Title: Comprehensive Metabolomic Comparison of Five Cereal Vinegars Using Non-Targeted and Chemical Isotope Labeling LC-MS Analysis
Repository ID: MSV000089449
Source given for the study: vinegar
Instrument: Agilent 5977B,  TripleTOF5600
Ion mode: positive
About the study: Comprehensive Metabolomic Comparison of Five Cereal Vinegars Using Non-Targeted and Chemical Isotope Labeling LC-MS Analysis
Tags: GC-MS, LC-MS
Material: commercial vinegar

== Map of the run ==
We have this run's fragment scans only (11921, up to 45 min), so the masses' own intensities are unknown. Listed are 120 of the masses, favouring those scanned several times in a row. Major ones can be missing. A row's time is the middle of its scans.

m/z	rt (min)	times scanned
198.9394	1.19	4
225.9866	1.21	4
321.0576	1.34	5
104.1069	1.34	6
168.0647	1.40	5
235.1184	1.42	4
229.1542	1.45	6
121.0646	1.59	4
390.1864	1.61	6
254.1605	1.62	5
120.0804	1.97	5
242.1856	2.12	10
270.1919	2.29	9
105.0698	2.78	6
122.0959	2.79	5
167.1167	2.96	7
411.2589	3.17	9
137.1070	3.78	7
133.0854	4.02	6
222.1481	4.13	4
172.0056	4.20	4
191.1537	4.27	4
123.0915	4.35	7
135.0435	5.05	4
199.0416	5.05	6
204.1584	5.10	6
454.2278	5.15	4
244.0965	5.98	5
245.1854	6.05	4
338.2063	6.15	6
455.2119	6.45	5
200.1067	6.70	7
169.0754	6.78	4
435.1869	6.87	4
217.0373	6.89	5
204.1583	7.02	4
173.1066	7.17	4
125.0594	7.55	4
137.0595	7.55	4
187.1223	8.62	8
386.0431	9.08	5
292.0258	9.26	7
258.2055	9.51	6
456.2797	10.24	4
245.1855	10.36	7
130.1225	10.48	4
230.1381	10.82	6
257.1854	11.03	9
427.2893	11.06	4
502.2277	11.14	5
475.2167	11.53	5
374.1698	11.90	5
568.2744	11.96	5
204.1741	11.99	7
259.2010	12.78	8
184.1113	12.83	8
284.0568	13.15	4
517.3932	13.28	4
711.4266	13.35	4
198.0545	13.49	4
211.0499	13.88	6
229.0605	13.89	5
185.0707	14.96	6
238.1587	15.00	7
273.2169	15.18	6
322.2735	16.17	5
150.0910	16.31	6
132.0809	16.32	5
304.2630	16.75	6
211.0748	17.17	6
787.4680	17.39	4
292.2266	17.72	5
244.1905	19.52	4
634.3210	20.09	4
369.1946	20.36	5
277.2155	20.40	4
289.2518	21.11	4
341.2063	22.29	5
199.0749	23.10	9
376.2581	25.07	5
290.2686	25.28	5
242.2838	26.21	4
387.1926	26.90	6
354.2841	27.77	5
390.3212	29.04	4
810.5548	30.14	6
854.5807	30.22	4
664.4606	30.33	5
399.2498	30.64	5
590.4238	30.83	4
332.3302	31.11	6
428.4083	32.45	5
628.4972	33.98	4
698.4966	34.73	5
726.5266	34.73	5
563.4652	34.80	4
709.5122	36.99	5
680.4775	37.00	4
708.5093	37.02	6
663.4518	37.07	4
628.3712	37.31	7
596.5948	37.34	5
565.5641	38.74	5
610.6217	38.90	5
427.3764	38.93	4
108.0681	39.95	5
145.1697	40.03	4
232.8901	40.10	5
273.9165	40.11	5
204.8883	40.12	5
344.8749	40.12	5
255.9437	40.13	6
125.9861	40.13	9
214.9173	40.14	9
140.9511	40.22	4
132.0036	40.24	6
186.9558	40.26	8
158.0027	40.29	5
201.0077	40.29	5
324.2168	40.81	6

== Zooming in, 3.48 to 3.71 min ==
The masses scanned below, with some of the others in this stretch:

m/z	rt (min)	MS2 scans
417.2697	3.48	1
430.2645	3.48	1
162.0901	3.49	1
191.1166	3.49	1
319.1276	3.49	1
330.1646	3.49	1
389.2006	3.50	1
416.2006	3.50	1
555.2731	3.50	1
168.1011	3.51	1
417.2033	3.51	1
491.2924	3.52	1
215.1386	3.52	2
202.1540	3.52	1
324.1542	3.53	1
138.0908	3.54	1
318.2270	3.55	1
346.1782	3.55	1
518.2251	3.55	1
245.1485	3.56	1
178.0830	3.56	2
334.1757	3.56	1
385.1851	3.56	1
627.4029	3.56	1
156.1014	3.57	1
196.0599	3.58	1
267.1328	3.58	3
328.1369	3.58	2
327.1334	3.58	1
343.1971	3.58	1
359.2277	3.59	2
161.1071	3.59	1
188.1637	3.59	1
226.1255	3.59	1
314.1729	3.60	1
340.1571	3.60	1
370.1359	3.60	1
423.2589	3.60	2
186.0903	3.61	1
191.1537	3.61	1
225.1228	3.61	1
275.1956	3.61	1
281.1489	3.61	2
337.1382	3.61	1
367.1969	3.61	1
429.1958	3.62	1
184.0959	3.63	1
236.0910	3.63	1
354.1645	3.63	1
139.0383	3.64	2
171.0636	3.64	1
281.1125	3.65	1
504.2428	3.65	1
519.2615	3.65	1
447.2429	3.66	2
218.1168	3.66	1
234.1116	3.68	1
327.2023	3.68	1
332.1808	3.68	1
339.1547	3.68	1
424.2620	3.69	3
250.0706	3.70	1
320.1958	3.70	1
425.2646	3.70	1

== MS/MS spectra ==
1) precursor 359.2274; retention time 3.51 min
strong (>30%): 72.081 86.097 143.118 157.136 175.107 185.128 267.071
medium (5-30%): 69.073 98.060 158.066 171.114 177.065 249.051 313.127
Ion formula probably C16H31N4O5+.
Assigned peaks:
  m/z 185.128 C9H17N2O2+
  m/z 177.065 C9H9N2O2+
  m/z 175.107 C7H15N2O3+
  m/z 171.114 C8H15N2O2+
  m/z 143.118 C7H15N2O+
  m/z 98.060 C5H8NO+
  m/z 86.097 C5H12N+
  m/z 72.081 C4H10N+
Structure candidates for C16H30N4O5 [M+H]+, most likely first:
  CC(C)CC(N)C(=O)NC(C)C(=O)NCC(=O)NC(C(=O)O)C(C)C, p=13%
  something else, p=87%

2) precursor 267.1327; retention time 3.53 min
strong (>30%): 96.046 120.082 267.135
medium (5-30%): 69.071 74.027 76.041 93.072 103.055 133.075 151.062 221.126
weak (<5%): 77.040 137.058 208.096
Ion C13H19N2O4+, likely [M+H]+ of C13H18N2O4; structure open. Class: Carboxylic acids and derivatives.
Assigned peaks:
  m/z 267.135 C13H19N2O4+ (precursor)
  m/z 208.096 C11H14NO3+
  m/z 133.075 C8H9N2+
  m/z 120.082 C8H10N+
  m/z 103.055 C8H7+
  m/z 96.046 C5H6NO+
  m/z 77.040 C6H5+
  m/z 69.071 C5H9+

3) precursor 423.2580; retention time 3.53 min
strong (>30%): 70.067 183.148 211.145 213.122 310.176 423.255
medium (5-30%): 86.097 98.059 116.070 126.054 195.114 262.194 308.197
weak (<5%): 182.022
Ion C21H35N4O5+, likely [M+H]+ of C21H34N4O5; structure open. Class: Polypeptides.
Assigned peaks:
  m/z 310.176 C15H24N3O4+
  m/z 308.197 C16H26N3O3+
  m/z 213.122 C10H17N2O3+
  m/z 211.145 C11H19N2O2+
  m/z 195.114 C10H15N2O2+
  m/z 183.148 C10H19N2O+
  m/z 126.054 C6H8NO2+
  m/z 116.070 C5H10NO2+
  m/z 98.059 C5H8NO+
  m/z 86.097 C5H12N+
Structure candidates for C21H34N4O5 [M+H]+, most likely first:
  CC(C)CC(N)C(=O)N1CCCC1C(=O)N1CCCC1C(=O)N1CCCC1C(=O)O (in silico), p=12%
  CCC(C)C(N)C(=O)N1CCCC1C(=O)N1CCCC1C(=O)N1CCCC1C(=O)O (in silico), p=9%
  something else, p=79%

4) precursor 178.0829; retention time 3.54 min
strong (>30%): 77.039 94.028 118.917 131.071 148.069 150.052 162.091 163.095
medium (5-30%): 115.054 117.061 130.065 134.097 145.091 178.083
Ion formula C8H13NNaO2+; adduct and structure open. Another ion of the same compound would help confirm this.

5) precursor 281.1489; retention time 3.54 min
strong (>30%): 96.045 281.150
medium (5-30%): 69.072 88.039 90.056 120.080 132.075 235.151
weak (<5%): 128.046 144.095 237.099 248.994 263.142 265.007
Ion formula probably C14H21N2O4+. Another ion of the same compound would help confirm this.
Assigned peaks:
  m/z 281.150 C14H21N2O4+ (precursor)
  m/z 120.080 C8H10N+
  m/z 96.045 C5H6NO+
  m/z 90.056 C3H8NO2+
  m/z 88.039 C3H6NO2+

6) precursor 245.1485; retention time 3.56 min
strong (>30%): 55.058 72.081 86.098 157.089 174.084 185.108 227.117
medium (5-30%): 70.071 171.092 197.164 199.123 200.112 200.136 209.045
Small ions: 72.081 C4H10N+.

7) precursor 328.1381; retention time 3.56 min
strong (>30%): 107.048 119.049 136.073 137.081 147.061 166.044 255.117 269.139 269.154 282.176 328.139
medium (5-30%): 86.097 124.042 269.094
Ion formula probably C15H22NO7+.

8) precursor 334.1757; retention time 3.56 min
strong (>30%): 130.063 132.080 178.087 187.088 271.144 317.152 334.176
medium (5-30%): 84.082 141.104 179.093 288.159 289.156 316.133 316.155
Ion C17H24N3O4+, likely [M+H]+ of C17H23N3O4; structure open.
Assigned peaks:
  m/z 334.176 C17H24N3O4+ (precursor)
  m/z 317.152 C17H21N2O4+
  m/z 289.156 C16H21N2O3+
  m/z 271.144 C16H19N2O2+
  m/z 178.087 C10H12NO2+
  m/z 132.080 C9H10N+
  m/z 84.082 C5H10N+

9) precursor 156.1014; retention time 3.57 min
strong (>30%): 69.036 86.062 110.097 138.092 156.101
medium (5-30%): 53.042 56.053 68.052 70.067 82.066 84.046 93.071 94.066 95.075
Ion formula probably C8H14NO2+. The call may need more than this one scan. Much of the strong signal is not assigned to this ion.

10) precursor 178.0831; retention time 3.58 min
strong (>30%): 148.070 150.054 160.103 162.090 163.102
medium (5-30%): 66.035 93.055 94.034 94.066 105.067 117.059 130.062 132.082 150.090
Ion formula probably C8H13NNaO2+.

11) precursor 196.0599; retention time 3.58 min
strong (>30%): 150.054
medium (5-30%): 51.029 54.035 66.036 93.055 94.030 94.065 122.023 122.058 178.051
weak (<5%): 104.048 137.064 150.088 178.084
Ion formula probably C9H10NO4+. The call may need more than this one scan.

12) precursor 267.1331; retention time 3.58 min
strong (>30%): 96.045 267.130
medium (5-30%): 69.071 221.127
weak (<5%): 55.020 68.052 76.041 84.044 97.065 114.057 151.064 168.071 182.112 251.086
Ranked ion formulas (unconfirmed): C13H19N2O4+, score 0.32. Small ions: 96.045 C5H6NO+.

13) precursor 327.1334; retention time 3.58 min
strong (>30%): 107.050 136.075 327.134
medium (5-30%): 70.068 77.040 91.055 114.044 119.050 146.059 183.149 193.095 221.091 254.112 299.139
Likely O=C1NC(Cc2ccc(O)cc2)C(=O)NC1Cc1ccc(O)cc1 or a close isomer (C18H18N2O4, [M+H]+). Class: Carboxylic acids and derivatives.
Assigned peaks:
  m/z 327.134 C18H19N2O4+ (precursor)
  m/z 299.139 C17H19N2O3+
  m/z 221.091 C11H13N2O3+
  m/z 146.059 C9H8NO+
  m/z 136.075 C8H10NO+
  m/z 119.050 C8H7O+
  m/z 107.050 C7H7O+
  m/z 91.055 C7H7+
  m/z 77.040 C6H5+

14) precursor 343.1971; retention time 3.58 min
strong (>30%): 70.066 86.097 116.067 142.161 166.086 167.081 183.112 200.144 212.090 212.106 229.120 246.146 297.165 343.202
Ion formula probably C15H27N4O5+. The call may need more than this one scan.
Assigned peaks:
  m/z 343.202 C15H27N4O5+ (precursor)
  m/z 246.146 C10H20N3O4+
  m/z 229.120 C10H17N2O4+
  m/z 212.090 C8H12N4O3+•
  m/z 200.144 C14H18N+
  m/z 183.112 C9H15N2O2+
  m/z 167.081 C8H11N2O2+
  m/z 166.086 C9H12NO2+
  m/z 86.097 C5H12N+
  m/z 70.066 C4H8N+

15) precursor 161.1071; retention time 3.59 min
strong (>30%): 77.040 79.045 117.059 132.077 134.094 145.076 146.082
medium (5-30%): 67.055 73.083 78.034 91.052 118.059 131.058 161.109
Small ions: 78.034 C5H4N+, 67.055 C5H7+.

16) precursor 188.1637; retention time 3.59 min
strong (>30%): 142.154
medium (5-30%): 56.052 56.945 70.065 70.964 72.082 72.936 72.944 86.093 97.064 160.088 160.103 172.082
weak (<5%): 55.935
Ion C10H22NO2+, likely [M+H]+ of C10H21NO2; structure open. Much of the strong signal is not assigned to this ion.

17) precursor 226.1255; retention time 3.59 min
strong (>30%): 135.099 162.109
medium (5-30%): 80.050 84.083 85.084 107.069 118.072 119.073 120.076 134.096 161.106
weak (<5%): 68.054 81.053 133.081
Small ions: 134.096 C9H12N+, 80.050 C5H6N+.

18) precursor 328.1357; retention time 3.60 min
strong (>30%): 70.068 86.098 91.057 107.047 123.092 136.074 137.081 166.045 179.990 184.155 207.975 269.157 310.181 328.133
Ion formula probably C18H19N2O4+. The selected precursor is its M+1 isotope peak.

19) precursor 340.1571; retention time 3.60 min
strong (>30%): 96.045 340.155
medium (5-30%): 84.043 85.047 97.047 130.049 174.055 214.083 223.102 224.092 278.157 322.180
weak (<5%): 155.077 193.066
Small ions: 96.045 C5H6NO+.

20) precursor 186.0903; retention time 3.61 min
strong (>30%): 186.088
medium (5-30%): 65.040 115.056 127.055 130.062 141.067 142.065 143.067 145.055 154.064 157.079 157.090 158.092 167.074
Neutral losses: CH4O to 154.064. Small ions: 142.065 C10H8N+, 127.055 C10H7+, 65.040 C5H5+.

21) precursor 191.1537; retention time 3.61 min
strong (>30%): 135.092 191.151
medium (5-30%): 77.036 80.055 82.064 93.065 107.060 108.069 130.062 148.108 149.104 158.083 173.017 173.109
Neutral losses: C4H8 to 135.092.

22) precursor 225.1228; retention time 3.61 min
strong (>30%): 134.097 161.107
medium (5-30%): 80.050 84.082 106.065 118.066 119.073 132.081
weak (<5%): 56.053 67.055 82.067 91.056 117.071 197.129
Ion formula probably C11H17N2O3+.
Assigned peaks:
  m/z 197.129 C10H17N2O2+
  m/z 161.107 C10H13N2+
  m/z 134.097 C9H12N+
  m/z 132.081 C9H10N+
  m/z 118.066 C8H8N+
  m/z 106.065 C7H8N+
  m/z 80.050 C5H6N+

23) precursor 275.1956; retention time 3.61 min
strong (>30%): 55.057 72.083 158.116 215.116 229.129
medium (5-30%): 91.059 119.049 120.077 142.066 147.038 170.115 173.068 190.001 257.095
No annotation.

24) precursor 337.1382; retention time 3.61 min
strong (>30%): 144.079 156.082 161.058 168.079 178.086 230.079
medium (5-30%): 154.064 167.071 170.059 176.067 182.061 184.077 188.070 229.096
Ion C16H21N2O6+, likely [M+H]+ of C16H20N2O6; structure open.
Assigned peaks:
  m/z 230.079 C10H14O6+•
  m/z 229.096 C13H13N2O2+
  m/z 188.070 C11H10NO2+
  m/z 184.077 C12H10NO+
  m/z 182.061 C12H8NO+
  m/z 178.086 C10H12NO2+
  m/z 170.059 C11H8NO+
  m/z 168.079 C9H12O3+•
  m/z 167.071 C9H11O3+
  m/z 156.082 C11H10N+
  m/z 154.064 C11H8N+

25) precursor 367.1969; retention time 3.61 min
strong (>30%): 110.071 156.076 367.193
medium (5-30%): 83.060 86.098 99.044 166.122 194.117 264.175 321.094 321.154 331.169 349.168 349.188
Ranked ion formulas (unconfirmed): C17H27N4O5+, score 0.35. Neutral losses: H2O to 349.188.

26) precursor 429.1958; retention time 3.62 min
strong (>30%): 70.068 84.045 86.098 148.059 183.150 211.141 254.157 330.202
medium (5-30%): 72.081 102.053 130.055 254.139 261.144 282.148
Small ions: 86.098 C5H12N+, 84.045 C4H6NO+, 72.081 C4H10N+. Often a marker: 86.098 (leucine or isoleucine immonium), 84.045 (glutamate or glutamine fragment); isomers are possible.

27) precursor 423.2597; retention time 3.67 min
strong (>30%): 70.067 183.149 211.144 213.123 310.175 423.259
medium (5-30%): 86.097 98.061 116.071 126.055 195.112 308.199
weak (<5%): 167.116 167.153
Ion C21H35N4O5+, likely [M+H]+ of C21H34N4O5; structure open. Class: Polypeptides.
Assigned peaks:
  m/z 423.259 C21H35N4O5+ (precursor)
  m/z 310.175 C15H24N3O4+
  m/z 213.123 C10H17N2O3+
  m/z 211.144 C11H19N2O2+
  m/z 195.112 C10H15N2O2+
  m/z 183.149 C10H19N2O+
  m/z 126.055 C6H8NO2+
  m/z 116.071 C5H10NO2+
  m/z 98.061 C5H8NO+
  m/z 86.097 C5H12N+
Structure candidates for C21H34N4O5 [M+H]+, most likely first:
  CC(C)CC(N)C(=O)N1CCCC1C(=O)N1CCCC1C(=O)N1CCCC1C(=O)O (in silico), p=12%
  CCC(C)C(N)C(=O)N1CCCC1C(=O)N1CCCC1C(=O)N1CCCC1C(=O)O (in silico), p=9%
  something else, p=79%

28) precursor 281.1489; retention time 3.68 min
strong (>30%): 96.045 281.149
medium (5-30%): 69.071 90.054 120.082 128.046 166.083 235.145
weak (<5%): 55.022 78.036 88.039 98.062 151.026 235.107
Ion formula probably C14H21N2O4+.
Assigned peaks:
  m/z 281.149 C14H21N2O4+ (precursor)
  m/z 235.145 C13H19N2O2+
  m/z 235.107 C12H15N2O3+
  m/z 120.082 C8H10N+
  m/z 96.045 C5H6NO+
  m/z 90.054 C3H8NO2+
  m/z 88.039 C3H6NO2+

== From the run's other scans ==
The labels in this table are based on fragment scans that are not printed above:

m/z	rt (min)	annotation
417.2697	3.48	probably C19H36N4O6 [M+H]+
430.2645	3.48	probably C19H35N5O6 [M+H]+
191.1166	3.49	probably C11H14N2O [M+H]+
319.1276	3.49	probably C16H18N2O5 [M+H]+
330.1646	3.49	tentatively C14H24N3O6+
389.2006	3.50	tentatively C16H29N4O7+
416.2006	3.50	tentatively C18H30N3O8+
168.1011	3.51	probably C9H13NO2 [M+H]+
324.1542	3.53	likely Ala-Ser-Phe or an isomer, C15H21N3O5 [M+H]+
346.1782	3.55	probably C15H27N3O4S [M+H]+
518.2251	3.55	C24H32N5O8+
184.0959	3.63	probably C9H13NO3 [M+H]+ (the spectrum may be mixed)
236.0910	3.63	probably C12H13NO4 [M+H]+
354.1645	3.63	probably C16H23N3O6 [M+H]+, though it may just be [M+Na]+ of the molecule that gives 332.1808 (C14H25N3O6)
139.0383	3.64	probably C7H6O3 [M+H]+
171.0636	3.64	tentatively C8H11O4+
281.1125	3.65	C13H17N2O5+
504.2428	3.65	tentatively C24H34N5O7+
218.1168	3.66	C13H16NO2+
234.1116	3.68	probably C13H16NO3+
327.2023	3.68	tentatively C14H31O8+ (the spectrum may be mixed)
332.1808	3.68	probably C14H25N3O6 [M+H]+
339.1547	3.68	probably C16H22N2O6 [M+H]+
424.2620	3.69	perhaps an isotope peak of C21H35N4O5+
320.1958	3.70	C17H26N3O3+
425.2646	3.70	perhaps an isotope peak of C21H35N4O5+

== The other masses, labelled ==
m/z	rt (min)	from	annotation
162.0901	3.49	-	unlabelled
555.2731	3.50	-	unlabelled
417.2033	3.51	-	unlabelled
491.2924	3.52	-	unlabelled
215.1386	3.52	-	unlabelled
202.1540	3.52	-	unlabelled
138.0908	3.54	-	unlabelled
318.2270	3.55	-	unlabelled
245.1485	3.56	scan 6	unlabelled
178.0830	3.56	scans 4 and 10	probably C8H13NNaO2+
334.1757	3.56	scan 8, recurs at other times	probably C17H23N3O4 [M+H]+ (perhaps background, or a peak's tail)
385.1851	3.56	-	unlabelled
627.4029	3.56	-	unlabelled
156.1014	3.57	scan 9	tentatively C8H14NO2+ (the spectrum may be mixed)
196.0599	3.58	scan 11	tentatively C9H10NO4+
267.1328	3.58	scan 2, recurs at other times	probably C13H18N2O4 [M+H]+ (perhaps background, or a peak's tail)
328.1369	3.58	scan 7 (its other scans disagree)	tentatively C15H22NO7+
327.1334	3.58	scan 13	likely O=C1NC(Cc2ccc(O)cc2)C(=O)NC1Cc1ccc(O)cc1 or an isomer, C18H18N2O4 [M+H]+
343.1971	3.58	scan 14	tentatively C15H27N4O5+
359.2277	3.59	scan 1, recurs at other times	tentatively C16H31N4O5+ (perhaps background, or a peak's tail)
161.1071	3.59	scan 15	unlabelled
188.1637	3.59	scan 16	probably C10H21NO2 [M+H]+ (the spectrum may be mixed)
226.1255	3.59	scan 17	unlabelled
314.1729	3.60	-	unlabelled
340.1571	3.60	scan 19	unlabelled
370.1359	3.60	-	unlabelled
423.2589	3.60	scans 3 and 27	probably C21H34N4O5 [M+H]+
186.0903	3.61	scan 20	unlabelled
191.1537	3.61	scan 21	unlabelled
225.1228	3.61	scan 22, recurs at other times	tentatively C11H17N2O3+ (perhaps background, or a peak's tail)
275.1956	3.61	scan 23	unlabelled
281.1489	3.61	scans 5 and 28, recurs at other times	tentatively C14H21N2O4+ (perhaps background, or a peak's tail)
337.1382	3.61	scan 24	probably C16H20N2O6 [M+H]+
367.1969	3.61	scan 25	unlabelled
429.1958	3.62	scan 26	unlabelled
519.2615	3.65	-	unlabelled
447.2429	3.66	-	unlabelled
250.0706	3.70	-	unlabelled